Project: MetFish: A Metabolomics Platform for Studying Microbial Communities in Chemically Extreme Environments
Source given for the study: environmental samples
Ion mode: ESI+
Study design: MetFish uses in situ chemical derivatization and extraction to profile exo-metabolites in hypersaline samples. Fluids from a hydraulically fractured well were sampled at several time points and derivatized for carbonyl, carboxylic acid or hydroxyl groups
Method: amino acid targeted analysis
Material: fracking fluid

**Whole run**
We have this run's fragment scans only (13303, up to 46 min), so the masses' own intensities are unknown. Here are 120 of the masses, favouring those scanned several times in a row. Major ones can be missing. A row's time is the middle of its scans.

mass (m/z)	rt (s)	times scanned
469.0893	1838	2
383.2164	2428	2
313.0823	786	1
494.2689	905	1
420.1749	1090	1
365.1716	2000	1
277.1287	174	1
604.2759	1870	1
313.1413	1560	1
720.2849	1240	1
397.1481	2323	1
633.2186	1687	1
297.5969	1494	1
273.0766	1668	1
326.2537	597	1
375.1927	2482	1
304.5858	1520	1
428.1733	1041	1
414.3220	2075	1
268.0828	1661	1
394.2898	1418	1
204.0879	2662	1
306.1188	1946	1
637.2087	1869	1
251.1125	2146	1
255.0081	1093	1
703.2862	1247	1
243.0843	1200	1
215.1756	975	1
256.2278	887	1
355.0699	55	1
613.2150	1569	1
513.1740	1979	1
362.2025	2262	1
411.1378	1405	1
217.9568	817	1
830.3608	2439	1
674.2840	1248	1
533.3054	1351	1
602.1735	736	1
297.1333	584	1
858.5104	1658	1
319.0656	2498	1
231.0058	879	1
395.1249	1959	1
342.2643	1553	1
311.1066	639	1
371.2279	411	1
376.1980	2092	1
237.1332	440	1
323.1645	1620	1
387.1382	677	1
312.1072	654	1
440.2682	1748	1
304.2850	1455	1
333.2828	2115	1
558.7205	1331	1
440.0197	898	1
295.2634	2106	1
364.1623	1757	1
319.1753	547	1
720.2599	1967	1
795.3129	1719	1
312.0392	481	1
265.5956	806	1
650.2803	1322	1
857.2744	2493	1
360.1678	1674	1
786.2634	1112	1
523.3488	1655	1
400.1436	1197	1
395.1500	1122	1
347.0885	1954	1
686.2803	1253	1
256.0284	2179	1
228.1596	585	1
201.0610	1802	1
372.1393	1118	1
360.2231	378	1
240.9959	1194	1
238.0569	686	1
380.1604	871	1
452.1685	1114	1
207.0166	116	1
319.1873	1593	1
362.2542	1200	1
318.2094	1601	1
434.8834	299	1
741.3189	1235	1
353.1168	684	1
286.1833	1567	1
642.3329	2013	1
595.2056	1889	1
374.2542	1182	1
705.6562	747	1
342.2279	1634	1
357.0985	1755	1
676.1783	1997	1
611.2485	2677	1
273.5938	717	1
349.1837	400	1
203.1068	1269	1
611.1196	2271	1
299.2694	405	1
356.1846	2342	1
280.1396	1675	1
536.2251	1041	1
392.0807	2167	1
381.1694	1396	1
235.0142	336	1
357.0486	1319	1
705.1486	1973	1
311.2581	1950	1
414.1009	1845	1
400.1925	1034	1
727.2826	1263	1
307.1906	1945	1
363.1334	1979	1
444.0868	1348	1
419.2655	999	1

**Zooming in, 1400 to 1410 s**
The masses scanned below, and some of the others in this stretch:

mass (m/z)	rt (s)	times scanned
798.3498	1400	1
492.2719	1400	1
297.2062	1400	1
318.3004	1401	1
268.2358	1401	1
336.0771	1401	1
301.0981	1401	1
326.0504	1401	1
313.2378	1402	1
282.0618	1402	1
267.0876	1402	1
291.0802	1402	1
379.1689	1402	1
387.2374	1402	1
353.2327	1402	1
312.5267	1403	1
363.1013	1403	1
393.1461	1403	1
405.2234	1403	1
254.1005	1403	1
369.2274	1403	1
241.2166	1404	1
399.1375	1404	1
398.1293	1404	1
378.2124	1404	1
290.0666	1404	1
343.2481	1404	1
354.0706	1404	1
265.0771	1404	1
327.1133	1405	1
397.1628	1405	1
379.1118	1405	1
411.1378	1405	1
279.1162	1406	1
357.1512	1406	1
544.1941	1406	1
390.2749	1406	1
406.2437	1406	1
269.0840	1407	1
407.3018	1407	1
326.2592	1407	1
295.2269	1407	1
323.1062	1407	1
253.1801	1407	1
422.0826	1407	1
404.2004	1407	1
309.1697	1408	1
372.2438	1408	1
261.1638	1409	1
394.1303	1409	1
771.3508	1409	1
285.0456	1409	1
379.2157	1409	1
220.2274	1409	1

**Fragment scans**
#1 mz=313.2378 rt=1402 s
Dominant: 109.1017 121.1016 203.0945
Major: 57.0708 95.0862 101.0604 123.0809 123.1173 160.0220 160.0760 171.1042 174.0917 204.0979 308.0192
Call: Likely formula C18H32O4 ([M+H]+, ion C18H33O4+). Confidence 0.73.
Peaks:
- m/z 57.0708 C4H9+
- m/z 95.0862 C7H11+
- m/z 101.0604 C5H9O2+
- m/z 109.1017 C8H13+
- m/z 121.1016 C9H13+
- m/z 123.0809 C8H11O+
- m/z 123.1173 C9H15+

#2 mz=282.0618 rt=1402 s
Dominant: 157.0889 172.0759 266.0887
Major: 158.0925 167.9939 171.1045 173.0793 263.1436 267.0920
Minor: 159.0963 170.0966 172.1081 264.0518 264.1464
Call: Mass differences fit H2O to 264.0518.

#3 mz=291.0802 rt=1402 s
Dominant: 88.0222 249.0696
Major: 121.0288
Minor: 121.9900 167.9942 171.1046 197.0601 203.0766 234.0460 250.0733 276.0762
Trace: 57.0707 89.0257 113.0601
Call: Candidate ion formulas, none certain: C14H15N2O3S+ 0.86. If right, neutral C14H14N2O3S, [M+H]+. Assuming C14H15N2O3S+: peaks explained: 249.0696 C12H13N2O2S+, 197.0601 C13H9O2+, 121.0288 C7H5O2+, 88.0222 C3H6NS+. Mass differences fit C2H2O to 249.0696.

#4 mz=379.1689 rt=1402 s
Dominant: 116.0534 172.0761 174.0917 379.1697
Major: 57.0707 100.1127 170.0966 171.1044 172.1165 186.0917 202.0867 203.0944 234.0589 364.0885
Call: Ion formula probably C19H27N2O4S+. Confidence 0.59.
Peaks:
- m/z 57.0707 C4H9+
- m/z 100.1127 C6H14N+
- m/z 116.0534 C5H10NS+
- m/z 172.0761 C11H10NO+
- m/z 172.1165 C9H18NS+
- m/z 186.0917 C12H12NO+
- m/z 202.0867 C12H12NO2+
- m/z 203.0944 C12H13NO2+•
- m/z 234.0589 C12H12NO2S+
- m/z 379.1697 C19H27N2O4S+ precursor

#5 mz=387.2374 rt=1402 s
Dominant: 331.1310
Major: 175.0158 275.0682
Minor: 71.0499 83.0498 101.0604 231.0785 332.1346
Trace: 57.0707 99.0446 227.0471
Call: Fragments with one fitting formula: 101.0604 C5H9O2+, 83.0498 C5H7O+.

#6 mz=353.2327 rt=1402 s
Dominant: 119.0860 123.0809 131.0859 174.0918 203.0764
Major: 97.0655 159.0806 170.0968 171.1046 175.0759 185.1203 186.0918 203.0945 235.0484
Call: Likely formula C20H32O5 ([M+H]+, ion C20H33O5+). Confidence 0.80.
Peaks:
- m/z 97.0655 C6H9O+
- m/z 119.0860 C9H11+
- m/z 123.0809 C8H11O+
- m/z 131.0859 C10H11+
- m/z 159.0806 C11H11O+
- m/z 175.0759 C11H11O2+

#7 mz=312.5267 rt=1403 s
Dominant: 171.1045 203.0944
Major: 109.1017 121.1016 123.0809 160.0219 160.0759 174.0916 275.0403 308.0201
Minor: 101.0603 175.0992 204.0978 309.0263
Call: Fragments with one fitting formula: 109.1017 C8H13+, 101.0603 C5H9O2+.

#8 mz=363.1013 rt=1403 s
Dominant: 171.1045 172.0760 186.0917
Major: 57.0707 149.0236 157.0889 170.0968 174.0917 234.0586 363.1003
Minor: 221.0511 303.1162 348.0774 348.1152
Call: Candidate ion formulas, none certain: C17H19N2O5S+ 0.67. If right, neutral C17H18N2O5S, [M+H]+. Assuming C17H19N2O5S+: fragments: 234.0586 C12H12NO2S+, 186.0917 C12H12NO+, 172.0760 C11H10NO+, 149.0236 C8H5O3+, 57.0707 C4H9+. Mass differences fit C5H7NO3 to 234.0586.

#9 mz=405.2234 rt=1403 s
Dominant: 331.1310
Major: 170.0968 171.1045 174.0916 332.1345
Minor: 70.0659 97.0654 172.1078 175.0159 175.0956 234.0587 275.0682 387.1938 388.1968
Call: Fragments with one fitting formula: 97.0654 C6H9O+, 70.0659 C4H8N+.

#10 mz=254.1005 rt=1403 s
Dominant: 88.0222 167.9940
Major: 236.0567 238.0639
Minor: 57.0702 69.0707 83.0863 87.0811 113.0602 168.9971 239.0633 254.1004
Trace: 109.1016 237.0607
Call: Fragments with one fitting formula: 113.0602 C6H9O2+, 87.0811 C5H11O+, 69.0707 C5H9+, 57.0702 C4H9+.

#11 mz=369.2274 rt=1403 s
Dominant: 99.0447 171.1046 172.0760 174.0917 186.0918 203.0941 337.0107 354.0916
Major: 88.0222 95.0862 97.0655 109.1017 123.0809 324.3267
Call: Ion formula probably C20H33O6+. Much of the strong signal is not assigned to this ion.

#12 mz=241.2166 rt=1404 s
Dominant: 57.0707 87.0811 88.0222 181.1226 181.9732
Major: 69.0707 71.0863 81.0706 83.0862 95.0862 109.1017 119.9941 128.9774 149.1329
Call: Ion formula probably C15H29O2+. Confidence 0.85.
Peaks:
- m/z 57.0707 C4H9+
- m/z 69.0707 C5H9+
- m/z 71.0863 C5H11+
- m/z 81.0706 C6H9+
- m/z 83.0862 C6H11+
- m/z 87.0811 C5H11O+
- m/z 95.0862 C7H11+
- m/z 109.1017 C8H13+

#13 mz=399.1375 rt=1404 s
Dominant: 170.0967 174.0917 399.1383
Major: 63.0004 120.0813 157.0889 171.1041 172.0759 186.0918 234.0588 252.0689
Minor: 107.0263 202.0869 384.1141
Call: [M+H]+ of C21H22N2O4S; best candidate, uncertain: CN(C)c1cccc2c(S(=O)(=O)NC(Cc3ccccc3)C(=O)O)cccc12. Confidence 0.54.
Peaks:
- m/z 120.0813 C8H10N+
- m/z 157.0889 C11H11N+•
- m/z 172.0759 C11H10NO+
- m/z 186.0918 C12H12NO+
- m/z 202.0869 C12H12NO2+
- m/z 234.0588 C12H12NO2S+
- m/z 399.1383 C21H23N2O4S+ precursor
Structure candidates for C21H22N2O4S [M+H]+, most likely first:
- CN(C)c1cccc2c(S(=O)(=O)NC(Cc3ccccc3)C(=O)O)cccc12 (0.54)
- not listed (0.46)

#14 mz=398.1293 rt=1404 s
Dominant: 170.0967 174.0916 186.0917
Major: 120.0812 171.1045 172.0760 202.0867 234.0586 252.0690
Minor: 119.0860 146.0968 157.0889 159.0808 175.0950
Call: Fragments with one fitting formula: 146.0968 C10H12N+, 120.0812 C8H10N+, 119.0860 C9H11+. Possible markers: 120.0812 (phenylalanine immonium).

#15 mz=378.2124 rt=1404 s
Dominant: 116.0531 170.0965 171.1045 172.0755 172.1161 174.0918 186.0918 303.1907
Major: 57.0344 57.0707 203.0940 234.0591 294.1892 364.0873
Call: Ion formula probably C17H32NO8+. A better scan would help confirm this. Confidence 0.81.
Peaks:
- m/z 57.0344 C3H5O+
- m/z 57.0707 C4H9+
- m/z 186.0918 C12H12NO+

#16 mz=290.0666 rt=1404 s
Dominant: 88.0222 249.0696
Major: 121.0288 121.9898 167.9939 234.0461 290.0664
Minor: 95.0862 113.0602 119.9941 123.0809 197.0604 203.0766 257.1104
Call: Unknown.

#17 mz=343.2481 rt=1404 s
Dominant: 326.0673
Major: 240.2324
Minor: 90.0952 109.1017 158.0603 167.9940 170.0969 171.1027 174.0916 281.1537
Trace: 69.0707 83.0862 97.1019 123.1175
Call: Not annotated.

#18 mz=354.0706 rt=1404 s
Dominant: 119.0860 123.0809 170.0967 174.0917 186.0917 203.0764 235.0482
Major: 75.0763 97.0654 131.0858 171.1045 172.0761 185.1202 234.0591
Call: Reads as calcium adduct ion (CaC17H18N2O2S+). Confidence 0.51.

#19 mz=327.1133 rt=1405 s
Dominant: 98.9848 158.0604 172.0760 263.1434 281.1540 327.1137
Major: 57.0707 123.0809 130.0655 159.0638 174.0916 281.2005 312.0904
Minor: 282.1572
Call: Fragments with one fitting formula: 130.0655 C9H8N+, 123.0809 C8H11O+, 57.0707 C4H9+. Possible markers: 130.0655 (indole methylene).

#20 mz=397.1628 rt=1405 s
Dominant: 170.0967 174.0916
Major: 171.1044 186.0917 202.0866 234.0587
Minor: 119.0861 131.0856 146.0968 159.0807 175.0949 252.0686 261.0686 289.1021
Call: Fragments with one fitting formula: 146.0968 C10H12N+, 131.0856 C10H11+, 119.0861 C9H11+.

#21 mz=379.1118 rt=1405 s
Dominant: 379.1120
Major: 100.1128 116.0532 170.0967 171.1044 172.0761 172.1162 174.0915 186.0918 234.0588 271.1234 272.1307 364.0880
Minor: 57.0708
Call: Candidate ion formulas, none certain: C21H19N2O3S+ 0.76. If right, neutral C21H18N2O3S, [M+H]+. Assuming C21H19N2O3S+: assigned ions: 271.1234 C19H15N2+, 234.0588 C12H12NO2S+, 186.0918 C12H12NO+, 172.0761 C11H10NO+, 116.0532 C5H10NS+, 57.0708 C4H9+.

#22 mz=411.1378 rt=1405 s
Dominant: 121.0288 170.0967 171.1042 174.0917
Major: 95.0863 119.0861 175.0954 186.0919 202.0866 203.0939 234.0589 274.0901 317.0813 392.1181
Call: Fragments with one fitting formula: 119.0861 C9H11+, 95.0863 C7H11+.

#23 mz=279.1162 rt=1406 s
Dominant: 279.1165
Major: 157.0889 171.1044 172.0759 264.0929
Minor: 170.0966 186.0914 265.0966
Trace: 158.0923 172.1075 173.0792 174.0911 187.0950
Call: [M+H]+ of C14H18N2O2S; a weak lead is 5-(dimethylamino)-N,N-dimethylnaphthalene-1-sulfonamide, CN(C)c1cccc2c(S(=O)(=O)N(C)C)cccc12 or something close to it. Confidence 0.51.
Peaks:
- m/z 157.0889 C11H11N+•
- m/z 172.0759 C11H10NO+
- m/z 186.0914 C12H12NO+ loss of C2H7NOS
- m/z 264.0929 C13H16N2O2S+•
- m/z 279.1165 C14H19N2O2S+ precursor
Structure candidates for C14H18N2O2S [M+H]+, most likely first:
- 5-(dimethylamino)-N,N-dimethylnaphthalene-1-sulfonamide, CN(C)c1cccc2c(S(=O)(=O)N(C)C)cccc12 (0.18)
- 5-(dimethylamino)-N-ethylnaphthalene-1-sulfonamide, CCNS(=O)(=O)c1cccc2c(N(C)C)cccc12 (0.18)
- not listed (0.64)

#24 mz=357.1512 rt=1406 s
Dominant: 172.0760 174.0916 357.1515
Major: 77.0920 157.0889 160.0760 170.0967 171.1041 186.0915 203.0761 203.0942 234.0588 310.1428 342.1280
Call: No annotation.

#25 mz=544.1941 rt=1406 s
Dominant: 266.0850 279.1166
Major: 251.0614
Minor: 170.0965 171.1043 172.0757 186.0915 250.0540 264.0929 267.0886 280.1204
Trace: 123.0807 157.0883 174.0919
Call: Ion formula probably C27H34N3O5S2+. Confidence 0.54.
Peaks:
- m/z 172.0757 C11H10NO+
- m/z 186.0915 C12H12NO+
- m/z 250.0540 C12H12NO3S+
- m/z 279.1166 C14H19N2O2S+

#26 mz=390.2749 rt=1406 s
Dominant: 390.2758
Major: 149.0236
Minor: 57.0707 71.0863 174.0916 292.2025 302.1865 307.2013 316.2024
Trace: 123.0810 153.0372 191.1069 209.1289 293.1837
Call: Candidate ion formulas, none certain: C22H36N3O3+ 0.46. Fragments with one fitting formula: 123.0810 C8H11O+, 71.0863 C5H11+, 57.0707 C4H9+.

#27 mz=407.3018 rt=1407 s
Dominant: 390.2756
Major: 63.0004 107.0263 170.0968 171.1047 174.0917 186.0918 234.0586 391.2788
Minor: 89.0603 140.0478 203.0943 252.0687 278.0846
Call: Candidate ion formulas, none certain: C22H39N4O3+ 0.88. If right, neutral C22H38N4O3, [M+H]+. Assuming C22H39N4O3+: fragment formulas: 390.2756 C22H36N3O3+, 203.0943 C10H11N4O+, 186.0918 C12H12NO+. Mass differences fit NH3 to 390.2756.

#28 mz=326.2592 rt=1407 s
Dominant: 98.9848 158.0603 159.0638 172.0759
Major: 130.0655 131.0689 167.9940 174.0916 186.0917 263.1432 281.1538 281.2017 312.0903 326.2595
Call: Mass differences fit C2H7N to 281.2017. Fragments with one fitting formula: 130.0655 C9H8N+. Possible markers: 130.0655 (indole methylene).

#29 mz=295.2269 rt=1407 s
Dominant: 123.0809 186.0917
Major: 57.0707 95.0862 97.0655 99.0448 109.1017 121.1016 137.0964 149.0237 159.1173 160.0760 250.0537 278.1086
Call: Ion formula probably C18H31O3+. Confidence 0.86.
Peaks:
- m/z 57.0707 C4H9+
- m/z 95.0862 C7H11+
- m/z 97.0655 C6H9O+
- m/z 99.0448 C5H7O2+
- m/z 109.1017 C8H13+
- m/z 121.1016 C9H13+
- m/z 123.0809 C8H11O+
- m/z 137.0964 C9H13O+
- m/z 159.1173 C12H15+

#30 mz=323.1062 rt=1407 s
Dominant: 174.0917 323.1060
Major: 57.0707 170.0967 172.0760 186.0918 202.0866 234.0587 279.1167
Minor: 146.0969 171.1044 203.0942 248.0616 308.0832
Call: Likely formula C15H18N2O4S ([M+H]+, ion C15H19N2O4S+). Confidence 0.81.
Peaks:
- m/z 57.0707 C4H9+
- m/z 146.0969 C10H12N+
- m/z 172.0760 C11H10NO+
- m/z 186.0918 C12H12NO+
- m/z 202.0866 C12H12NO2+
- m/z 203.0942 C12H13NO2+•
- m/z 234.0587 C12H12NO2S+ loss of C3H7NO2
- m/z 248.0616 C12H12N2O2S+•
- m/z 279.1167 C14H19N2O2S+ loss of CO2
- m/z 308.0832 C14H16N2O4S+•
- m/z 323.1060 C15H19N2O4S+ precursor

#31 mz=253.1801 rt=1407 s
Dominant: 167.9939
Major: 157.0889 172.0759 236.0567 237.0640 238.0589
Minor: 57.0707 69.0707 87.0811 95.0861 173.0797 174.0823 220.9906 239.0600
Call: Likely formula C15H24O3 ([M+H]+, ion C15H25O3+). Much of the strong signal is not assigned to this ion.

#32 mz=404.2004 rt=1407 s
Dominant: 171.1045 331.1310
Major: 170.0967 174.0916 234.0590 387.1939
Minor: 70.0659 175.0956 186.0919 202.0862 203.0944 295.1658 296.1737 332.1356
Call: Fragments with one fitting formula: 70.0659 C4H8N+.

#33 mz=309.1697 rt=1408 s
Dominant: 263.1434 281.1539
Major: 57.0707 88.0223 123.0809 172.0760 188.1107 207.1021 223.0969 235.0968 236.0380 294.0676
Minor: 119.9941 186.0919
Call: Ion formula probably C17H25O5+. The call may need more than this one scan. Much of the strong signal is not assigned to this ion.

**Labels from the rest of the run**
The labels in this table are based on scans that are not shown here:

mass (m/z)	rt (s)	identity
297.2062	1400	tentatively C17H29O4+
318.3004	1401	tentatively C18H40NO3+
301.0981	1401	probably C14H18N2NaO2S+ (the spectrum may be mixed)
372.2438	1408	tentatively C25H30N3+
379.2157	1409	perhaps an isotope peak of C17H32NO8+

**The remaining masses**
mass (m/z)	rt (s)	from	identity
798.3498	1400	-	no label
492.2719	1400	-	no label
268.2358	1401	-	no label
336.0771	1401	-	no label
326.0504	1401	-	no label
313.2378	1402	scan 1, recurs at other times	probably C18H32O4 [M+H]+ (perhaps background, or a peak's tail)
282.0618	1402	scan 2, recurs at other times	no label (perhaps background, or a peak's tail)
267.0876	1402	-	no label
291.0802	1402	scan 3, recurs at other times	no label (perhaps background, or a peak's tail)
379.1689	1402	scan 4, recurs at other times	tentatively C19H27N2O4S+ (perhaps background, or a peak's tail)
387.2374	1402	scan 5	no label
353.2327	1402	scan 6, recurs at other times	probably C20H32O5 [M+H]+ (perhaps background, or a peak's tail)
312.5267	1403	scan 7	no label
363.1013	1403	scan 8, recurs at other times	no label (perhaps background, or a peak's tail)
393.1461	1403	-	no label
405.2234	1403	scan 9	no label
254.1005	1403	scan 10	no label
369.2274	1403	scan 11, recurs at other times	tentatively C20H33O6+ (the spectrum may be mixed) (perhaps background, or a peak's tail)
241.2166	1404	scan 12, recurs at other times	tentatively C15H29O2+ (perhaps background, or a peak's tail)
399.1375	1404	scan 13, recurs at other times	tentatively CN(C)c1cccc2c(S(=O)(=O)NC(Cc3ccccc3)C(=O)O)cccc12, C21H22N2O4S [M+H]+ (perhaps background, or a peak's tail)
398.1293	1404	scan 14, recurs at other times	no label (perhaps background, or a peak's tail)
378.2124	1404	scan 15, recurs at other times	tentatively C17H32NO8+ (perhaps background, or a peak's tail)
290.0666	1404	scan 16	no label
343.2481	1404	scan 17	no label
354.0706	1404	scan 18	probably a calcium adduct ion
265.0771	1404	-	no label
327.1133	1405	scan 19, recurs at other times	no label (perhaps background, or a peak's tail)
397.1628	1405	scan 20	no label
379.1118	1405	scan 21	no label
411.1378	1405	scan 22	no label
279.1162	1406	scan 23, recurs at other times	tentatively 5-(dimethylamino)-N,N-dimethylnaphthalene-1-sulfonamide or an isomer, C14H18N2O2S [M+H]+ (perhaps background, or a peak's tail)
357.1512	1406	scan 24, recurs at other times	no label (perhaps background, or a peak's tail)
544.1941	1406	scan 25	tentatively C27H34N3O5S2+
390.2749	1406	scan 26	no label
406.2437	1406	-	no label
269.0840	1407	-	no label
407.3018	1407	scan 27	no label
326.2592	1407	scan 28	no label
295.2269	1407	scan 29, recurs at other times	tentatively C18H31O3+ (perhaps background, or a peak's tail)
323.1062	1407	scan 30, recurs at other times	probably C15H18N2O4S [M+H]+ (perhaps background, or a peak's tail)
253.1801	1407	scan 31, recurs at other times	probably C15H24O3 [M+H]+ (the spectrum may be mixed) (perhaps background, or a peak's tail)
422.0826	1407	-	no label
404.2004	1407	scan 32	no label
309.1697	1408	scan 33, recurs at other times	tentatively C17H25O5+ (the spectrum may be mixed) (perhaps background, or a peak's tail)
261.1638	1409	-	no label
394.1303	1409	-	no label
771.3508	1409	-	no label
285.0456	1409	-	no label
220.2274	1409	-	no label